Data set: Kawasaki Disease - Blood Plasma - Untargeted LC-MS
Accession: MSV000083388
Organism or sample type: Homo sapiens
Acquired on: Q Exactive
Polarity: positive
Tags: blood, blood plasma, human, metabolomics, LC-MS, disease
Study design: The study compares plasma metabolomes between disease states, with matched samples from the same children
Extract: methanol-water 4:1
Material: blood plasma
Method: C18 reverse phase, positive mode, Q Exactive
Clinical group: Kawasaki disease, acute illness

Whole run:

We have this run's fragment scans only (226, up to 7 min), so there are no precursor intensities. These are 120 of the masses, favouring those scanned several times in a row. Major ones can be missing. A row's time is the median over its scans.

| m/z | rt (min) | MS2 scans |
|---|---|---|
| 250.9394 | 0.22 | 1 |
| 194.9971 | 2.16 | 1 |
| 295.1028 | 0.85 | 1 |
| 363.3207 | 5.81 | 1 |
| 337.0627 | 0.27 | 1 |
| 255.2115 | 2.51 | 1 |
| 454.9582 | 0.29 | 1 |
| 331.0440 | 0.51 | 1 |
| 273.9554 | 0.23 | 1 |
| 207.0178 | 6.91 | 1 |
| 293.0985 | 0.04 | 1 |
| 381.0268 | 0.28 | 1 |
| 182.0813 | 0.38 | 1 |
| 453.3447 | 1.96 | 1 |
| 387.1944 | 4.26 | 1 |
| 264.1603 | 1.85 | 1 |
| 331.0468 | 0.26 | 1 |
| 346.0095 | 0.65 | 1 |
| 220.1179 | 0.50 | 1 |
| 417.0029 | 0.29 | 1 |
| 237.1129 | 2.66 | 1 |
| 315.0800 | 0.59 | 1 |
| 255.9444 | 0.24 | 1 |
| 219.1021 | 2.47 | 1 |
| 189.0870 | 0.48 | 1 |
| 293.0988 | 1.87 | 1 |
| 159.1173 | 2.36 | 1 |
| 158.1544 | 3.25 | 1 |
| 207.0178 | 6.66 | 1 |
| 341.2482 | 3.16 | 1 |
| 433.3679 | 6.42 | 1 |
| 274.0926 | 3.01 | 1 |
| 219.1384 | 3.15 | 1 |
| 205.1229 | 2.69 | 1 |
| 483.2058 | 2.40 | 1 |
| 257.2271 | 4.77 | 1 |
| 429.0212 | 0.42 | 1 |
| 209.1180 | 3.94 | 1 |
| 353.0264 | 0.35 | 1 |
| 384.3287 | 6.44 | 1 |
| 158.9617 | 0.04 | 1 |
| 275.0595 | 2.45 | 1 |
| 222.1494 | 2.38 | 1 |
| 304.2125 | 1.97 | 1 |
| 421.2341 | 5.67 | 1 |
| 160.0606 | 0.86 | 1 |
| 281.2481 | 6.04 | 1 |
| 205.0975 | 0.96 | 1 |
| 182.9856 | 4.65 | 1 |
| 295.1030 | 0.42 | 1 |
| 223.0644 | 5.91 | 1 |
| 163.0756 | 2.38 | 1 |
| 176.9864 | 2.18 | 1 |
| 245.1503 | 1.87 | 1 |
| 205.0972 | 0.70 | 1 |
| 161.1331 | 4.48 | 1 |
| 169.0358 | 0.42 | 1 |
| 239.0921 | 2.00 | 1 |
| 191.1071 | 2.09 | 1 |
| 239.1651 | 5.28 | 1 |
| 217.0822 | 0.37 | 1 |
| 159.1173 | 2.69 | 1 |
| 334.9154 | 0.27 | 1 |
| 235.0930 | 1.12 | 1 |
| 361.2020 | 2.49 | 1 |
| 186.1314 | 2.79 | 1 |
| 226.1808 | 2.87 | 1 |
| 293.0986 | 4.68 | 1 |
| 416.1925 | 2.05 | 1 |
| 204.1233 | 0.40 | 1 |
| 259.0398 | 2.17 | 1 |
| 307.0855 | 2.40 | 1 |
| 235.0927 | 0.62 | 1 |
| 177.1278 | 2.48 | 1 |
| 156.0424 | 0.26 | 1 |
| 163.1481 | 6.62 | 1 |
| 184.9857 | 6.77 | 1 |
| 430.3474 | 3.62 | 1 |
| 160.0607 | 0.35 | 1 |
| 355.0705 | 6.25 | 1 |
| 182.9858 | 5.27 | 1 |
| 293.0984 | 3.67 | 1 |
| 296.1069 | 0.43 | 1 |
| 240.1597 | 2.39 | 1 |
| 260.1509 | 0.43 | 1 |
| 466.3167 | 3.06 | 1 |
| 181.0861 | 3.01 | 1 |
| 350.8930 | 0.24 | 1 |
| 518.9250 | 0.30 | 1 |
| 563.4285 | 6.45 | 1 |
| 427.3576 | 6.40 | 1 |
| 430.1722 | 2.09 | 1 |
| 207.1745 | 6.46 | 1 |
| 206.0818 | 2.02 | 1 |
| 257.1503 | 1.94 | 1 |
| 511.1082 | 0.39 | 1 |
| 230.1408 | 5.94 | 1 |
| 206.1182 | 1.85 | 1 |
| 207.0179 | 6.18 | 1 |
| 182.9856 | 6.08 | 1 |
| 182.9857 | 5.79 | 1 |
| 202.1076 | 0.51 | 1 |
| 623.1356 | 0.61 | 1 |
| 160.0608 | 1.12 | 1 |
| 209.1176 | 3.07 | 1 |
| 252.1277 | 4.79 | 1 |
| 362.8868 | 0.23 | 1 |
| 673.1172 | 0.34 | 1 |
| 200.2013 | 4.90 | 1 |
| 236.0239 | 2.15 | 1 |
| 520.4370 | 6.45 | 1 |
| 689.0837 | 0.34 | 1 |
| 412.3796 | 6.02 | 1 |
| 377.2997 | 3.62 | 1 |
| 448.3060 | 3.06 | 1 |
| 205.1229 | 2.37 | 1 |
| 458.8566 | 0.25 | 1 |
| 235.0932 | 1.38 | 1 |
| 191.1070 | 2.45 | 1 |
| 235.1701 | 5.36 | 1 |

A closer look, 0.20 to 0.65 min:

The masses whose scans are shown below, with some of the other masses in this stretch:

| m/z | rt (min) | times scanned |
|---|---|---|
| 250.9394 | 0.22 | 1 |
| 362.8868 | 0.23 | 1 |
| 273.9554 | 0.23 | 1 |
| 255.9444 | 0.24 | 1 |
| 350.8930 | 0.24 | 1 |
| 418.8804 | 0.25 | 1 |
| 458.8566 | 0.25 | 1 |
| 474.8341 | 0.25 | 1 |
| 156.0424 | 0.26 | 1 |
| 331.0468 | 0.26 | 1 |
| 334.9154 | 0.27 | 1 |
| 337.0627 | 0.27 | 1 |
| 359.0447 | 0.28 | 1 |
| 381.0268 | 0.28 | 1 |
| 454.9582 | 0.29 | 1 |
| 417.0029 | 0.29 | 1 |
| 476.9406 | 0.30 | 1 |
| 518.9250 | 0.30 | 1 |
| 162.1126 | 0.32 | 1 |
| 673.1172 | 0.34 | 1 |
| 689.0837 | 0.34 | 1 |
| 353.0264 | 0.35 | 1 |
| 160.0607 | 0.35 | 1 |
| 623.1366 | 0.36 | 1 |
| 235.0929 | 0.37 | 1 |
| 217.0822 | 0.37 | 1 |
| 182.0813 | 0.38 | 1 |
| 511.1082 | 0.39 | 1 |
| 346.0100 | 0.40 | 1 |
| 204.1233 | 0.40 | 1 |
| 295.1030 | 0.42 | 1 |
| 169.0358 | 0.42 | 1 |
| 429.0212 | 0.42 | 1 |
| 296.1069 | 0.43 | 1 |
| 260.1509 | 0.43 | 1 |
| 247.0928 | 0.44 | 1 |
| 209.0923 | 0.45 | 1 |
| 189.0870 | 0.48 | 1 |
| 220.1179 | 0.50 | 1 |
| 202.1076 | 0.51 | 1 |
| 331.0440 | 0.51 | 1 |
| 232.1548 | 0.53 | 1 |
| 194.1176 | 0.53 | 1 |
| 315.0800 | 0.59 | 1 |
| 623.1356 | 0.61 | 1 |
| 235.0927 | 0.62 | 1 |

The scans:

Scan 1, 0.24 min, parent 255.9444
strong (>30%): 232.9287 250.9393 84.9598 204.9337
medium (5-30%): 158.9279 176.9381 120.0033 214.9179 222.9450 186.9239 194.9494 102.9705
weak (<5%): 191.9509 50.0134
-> Reads as inorganic or metal-containing ion.

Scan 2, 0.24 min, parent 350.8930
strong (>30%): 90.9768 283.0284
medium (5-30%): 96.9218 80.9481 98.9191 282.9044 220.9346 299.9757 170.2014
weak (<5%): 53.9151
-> Reads as inorganic or metal-containing ion. This scan alone may not settle the call.

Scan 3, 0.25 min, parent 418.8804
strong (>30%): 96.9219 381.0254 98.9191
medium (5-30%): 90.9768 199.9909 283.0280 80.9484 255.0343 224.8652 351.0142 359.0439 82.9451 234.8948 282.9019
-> Reads as inorganic or metal-containing ion.

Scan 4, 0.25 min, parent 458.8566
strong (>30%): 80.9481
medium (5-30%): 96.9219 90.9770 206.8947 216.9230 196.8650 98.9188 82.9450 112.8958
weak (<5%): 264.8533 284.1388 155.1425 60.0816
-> Reads as inorganic or metal-containing ion.

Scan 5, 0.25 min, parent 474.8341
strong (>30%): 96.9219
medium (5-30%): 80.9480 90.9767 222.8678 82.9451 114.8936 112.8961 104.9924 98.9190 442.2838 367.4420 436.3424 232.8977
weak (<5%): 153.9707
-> Reads as inorganic or metal-containing ion.

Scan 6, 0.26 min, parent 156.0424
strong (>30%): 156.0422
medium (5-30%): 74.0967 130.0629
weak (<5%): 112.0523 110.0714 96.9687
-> Mass differences fit CO2 to 112.0523. No confident formula. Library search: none.

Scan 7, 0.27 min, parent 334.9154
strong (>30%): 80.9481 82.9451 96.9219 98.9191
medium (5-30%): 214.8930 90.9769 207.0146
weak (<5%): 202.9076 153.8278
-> Reads as inorganic or metal-containing ion.

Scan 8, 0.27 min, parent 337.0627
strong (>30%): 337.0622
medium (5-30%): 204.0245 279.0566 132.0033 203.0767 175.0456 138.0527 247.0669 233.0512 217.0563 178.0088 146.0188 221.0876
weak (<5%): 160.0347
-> Tentative formulas, best first: C9H13N4O10+, score 0.34. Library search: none.

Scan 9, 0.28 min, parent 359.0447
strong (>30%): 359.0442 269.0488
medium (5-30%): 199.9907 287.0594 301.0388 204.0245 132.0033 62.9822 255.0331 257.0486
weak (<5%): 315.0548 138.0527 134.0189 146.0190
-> Tentative formulas, best first: C15H11N4O5S+, score 0.45. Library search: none.

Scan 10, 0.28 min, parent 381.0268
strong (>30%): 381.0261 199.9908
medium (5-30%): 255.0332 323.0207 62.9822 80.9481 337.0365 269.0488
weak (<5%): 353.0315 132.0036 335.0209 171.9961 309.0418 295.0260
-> Mass differences fit CO2 to 337.0365. Best ion formula, uncertain: C14H10ClF4N2O4+.
Candidates for C14H9ClF4N2O4 [M+H]+, with the chance of each:
- 0.23 flufenpyr, Cc1c(C(F)(F)F)cnn(-c2cc(OCC(=O)O)c(Cl)cc2F)c1=O
- 0.77 other

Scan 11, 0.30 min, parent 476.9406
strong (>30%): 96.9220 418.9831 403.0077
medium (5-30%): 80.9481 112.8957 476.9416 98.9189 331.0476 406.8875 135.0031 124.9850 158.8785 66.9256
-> Reads as inorganic or metal-containing ion.

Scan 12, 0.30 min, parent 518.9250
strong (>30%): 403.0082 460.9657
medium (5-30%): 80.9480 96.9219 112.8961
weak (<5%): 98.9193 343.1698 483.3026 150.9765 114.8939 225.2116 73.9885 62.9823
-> Reads as inorganic or metal-containing ion. This scan alone may not settle the call.

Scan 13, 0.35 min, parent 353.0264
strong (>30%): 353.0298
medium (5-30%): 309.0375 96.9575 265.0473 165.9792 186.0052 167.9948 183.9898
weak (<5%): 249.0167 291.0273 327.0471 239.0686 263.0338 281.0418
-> Reads as calcium adduct ion (CaC10H14N2O8Na+).

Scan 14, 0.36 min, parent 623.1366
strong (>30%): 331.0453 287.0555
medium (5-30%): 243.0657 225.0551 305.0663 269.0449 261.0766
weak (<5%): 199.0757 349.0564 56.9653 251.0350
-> Tentative formulas, best first: C26H27N2O16+, score 0.11; C29H28NaO14+, score 0.10. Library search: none.

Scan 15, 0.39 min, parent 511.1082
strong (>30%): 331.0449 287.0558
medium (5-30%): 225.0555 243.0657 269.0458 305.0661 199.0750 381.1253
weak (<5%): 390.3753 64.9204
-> Mass differences fit C6H12O6 to 331.0449. Tentative formulas, best first: C22H23O14+, score 0.85; C16H24N4O13P+, score 0.09. Top candidate: [M+H]+ of C22H22O14. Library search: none.

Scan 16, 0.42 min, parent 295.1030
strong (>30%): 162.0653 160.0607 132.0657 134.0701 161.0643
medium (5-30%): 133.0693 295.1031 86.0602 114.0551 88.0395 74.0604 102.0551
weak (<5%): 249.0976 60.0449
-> By mass alone: 132.0657 C5H10NO3+, 114.0551 C5H8NO2+, 88.0395 C3H6NO2+, 86.0602 C4H8NO+, 74.0604 C3H8NO+. No confident formula. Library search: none.

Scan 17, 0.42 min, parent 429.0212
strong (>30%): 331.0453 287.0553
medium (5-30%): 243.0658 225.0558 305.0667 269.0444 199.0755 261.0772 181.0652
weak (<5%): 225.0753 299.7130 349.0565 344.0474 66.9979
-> Mass differences fit H3PO4 to 331.0453. Tentative formulas, best first: C16H14O12P+, score 0.16. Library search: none.

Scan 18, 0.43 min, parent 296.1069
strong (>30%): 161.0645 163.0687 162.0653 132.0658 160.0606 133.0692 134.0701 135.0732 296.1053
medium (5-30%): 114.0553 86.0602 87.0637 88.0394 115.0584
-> By mass alone: 132.0658 C5H10NO3+, 114.0553 C5H8NO2+, 88.0394 C3H6NO2+, 86.0602 C4H8NO+. No confident formula. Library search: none.

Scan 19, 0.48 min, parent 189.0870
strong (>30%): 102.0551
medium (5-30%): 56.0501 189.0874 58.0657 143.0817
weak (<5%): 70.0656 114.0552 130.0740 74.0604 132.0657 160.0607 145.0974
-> Tentatively 2-[3-(carboxymethyl)imidazolidin-1-yl]acetic acid, O=C(O)CN1CCN(CC(=O)O)C1 (C7H12N2O4, [M+H]+). Likely class: Carboxylic acids and derivatives.
Candidates for C7H12N2O4 [M+H]+, with the chance of each:
- 0.63 2-[3-(carboxymethyl)imidazolidin-1-yl]acetic acid, O=C(O)CN1CCN(CC(=O)O)C1
- 0.37 other

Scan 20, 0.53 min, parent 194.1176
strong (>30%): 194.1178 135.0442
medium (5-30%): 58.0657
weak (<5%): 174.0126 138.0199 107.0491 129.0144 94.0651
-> Mass differences fit C3H9N to 135.0442. C11H16NO2+; most likely C11H16NO2 as [M]+. No structure assigned.
Candidates for C11H16NO2 [M]+, with the chance of each:
- 0.48 (4-carboxyphenyl)methyl-trimethylazanium, C[N+](C)(C)Cc1ccc(C(=O)O)cc1
- 0.03 (3-carboxyphenyl)methyl-trimethylazanium, C[N+](C)(C)Cc1cccc(C(=O)O)c1
- 0.49 other

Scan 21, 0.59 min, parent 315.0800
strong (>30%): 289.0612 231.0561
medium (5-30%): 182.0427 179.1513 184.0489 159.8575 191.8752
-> The ion is C10H16N2NaO8+. This scan alone may not settle the call. Much of the strong signal is not assigned to this ion.

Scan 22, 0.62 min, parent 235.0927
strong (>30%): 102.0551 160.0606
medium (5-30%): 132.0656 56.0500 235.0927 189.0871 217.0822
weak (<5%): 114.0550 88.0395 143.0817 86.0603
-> Mass differences fit H2O to 217.0822, CH2O2 to 189.0871, C2H5NO2 to 160.0606. Likely Ethylenediaminetriacetic acid, O=C(O)CNCCN(CC(=O)O)CC(=O)O (C8H14N2O6, [M+H]+). Likely class: Carboxylic acids and derivatives.
Candidates for C8H14N2O6 [M+H]+, with the chance of each:
- 0.71 Ethylenediaminetriacetic acid, O=C(O)CNCCN(CC(=O)O)CC(=O)O
- 0.29 other

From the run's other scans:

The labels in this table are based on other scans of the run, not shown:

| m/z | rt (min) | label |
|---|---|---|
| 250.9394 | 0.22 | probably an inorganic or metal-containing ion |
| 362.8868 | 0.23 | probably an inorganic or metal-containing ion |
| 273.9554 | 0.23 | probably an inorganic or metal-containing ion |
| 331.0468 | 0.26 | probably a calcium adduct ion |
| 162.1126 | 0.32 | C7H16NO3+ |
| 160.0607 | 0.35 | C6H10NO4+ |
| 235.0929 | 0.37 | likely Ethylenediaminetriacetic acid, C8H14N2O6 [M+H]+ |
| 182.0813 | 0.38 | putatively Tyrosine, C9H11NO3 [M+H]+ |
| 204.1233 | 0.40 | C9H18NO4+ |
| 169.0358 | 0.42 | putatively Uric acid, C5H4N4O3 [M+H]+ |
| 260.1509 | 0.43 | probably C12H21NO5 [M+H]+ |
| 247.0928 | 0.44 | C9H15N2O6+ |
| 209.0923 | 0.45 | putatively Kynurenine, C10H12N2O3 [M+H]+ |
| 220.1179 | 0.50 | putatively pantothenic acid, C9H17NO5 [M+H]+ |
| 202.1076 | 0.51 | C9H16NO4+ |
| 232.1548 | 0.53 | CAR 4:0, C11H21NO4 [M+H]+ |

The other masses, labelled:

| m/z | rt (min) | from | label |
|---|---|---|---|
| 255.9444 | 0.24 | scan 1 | probably an inorganic or metal-containing ion |
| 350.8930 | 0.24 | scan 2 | probably an inorganic or metal-containing ion |
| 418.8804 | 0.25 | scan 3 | probably an inorganic or metal-containing ion |
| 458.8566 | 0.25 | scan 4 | probably an inorganic or metal-containing ion |
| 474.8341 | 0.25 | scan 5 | probably an inorganic or metal-containing ion |
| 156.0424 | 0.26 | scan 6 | unlabelled |
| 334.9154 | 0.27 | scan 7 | probably an inorganic or metal-containing ion |
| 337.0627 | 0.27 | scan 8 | unlabelled |
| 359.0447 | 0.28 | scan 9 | unlabelled |
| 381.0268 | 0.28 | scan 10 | tentatively C14H10ClF4N2O4+ |
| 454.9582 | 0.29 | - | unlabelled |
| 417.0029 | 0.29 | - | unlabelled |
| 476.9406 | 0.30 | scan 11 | probably an inorganic or metal-containing ion |
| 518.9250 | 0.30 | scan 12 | probably an inorganic or metal-containing ion |
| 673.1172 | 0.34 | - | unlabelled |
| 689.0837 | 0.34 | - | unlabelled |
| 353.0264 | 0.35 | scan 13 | probably a calcium adduct ion |
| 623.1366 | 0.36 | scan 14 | unlabelled |
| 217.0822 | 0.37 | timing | probably [M+H-H2O]+ of the molecule that gives 235.0929 (likely Ethylenediaminetriacetic acid) |
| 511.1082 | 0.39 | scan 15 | unlabelled |
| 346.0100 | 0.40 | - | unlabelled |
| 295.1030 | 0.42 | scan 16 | unlabelled |
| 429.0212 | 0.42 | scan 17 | unlabelled |
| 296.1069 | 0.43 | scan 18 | unlabelled |
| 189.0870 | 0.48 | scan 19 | tentatively 2-[3-(carboxymethyl)imidazolidin-1-yl]acetic acid, C7H12N2O4 [M+H]+ |
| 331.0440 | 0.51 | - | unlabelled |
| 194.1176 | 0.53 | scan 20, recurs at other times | probably C11H16NO2 [M]+ (perhaps background, or a peak's tail) |
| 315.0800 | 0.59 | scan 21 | probably C10H16N2NaO8+ (the spectrum may be mixed) |
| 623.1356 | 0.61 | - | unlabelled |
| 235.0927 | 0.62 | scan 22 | likely Ethylenediaminetriacetic acid, C8H14N2O6 [M+H]+ |

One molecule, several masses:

- At 0.37 min, 2 masses probably come from one molecule, likely Ethylenediaminetriacetic acid (C8H14N2O6): 235.0929 [M+H]+ and 217.0822 [M+H-H2O]+.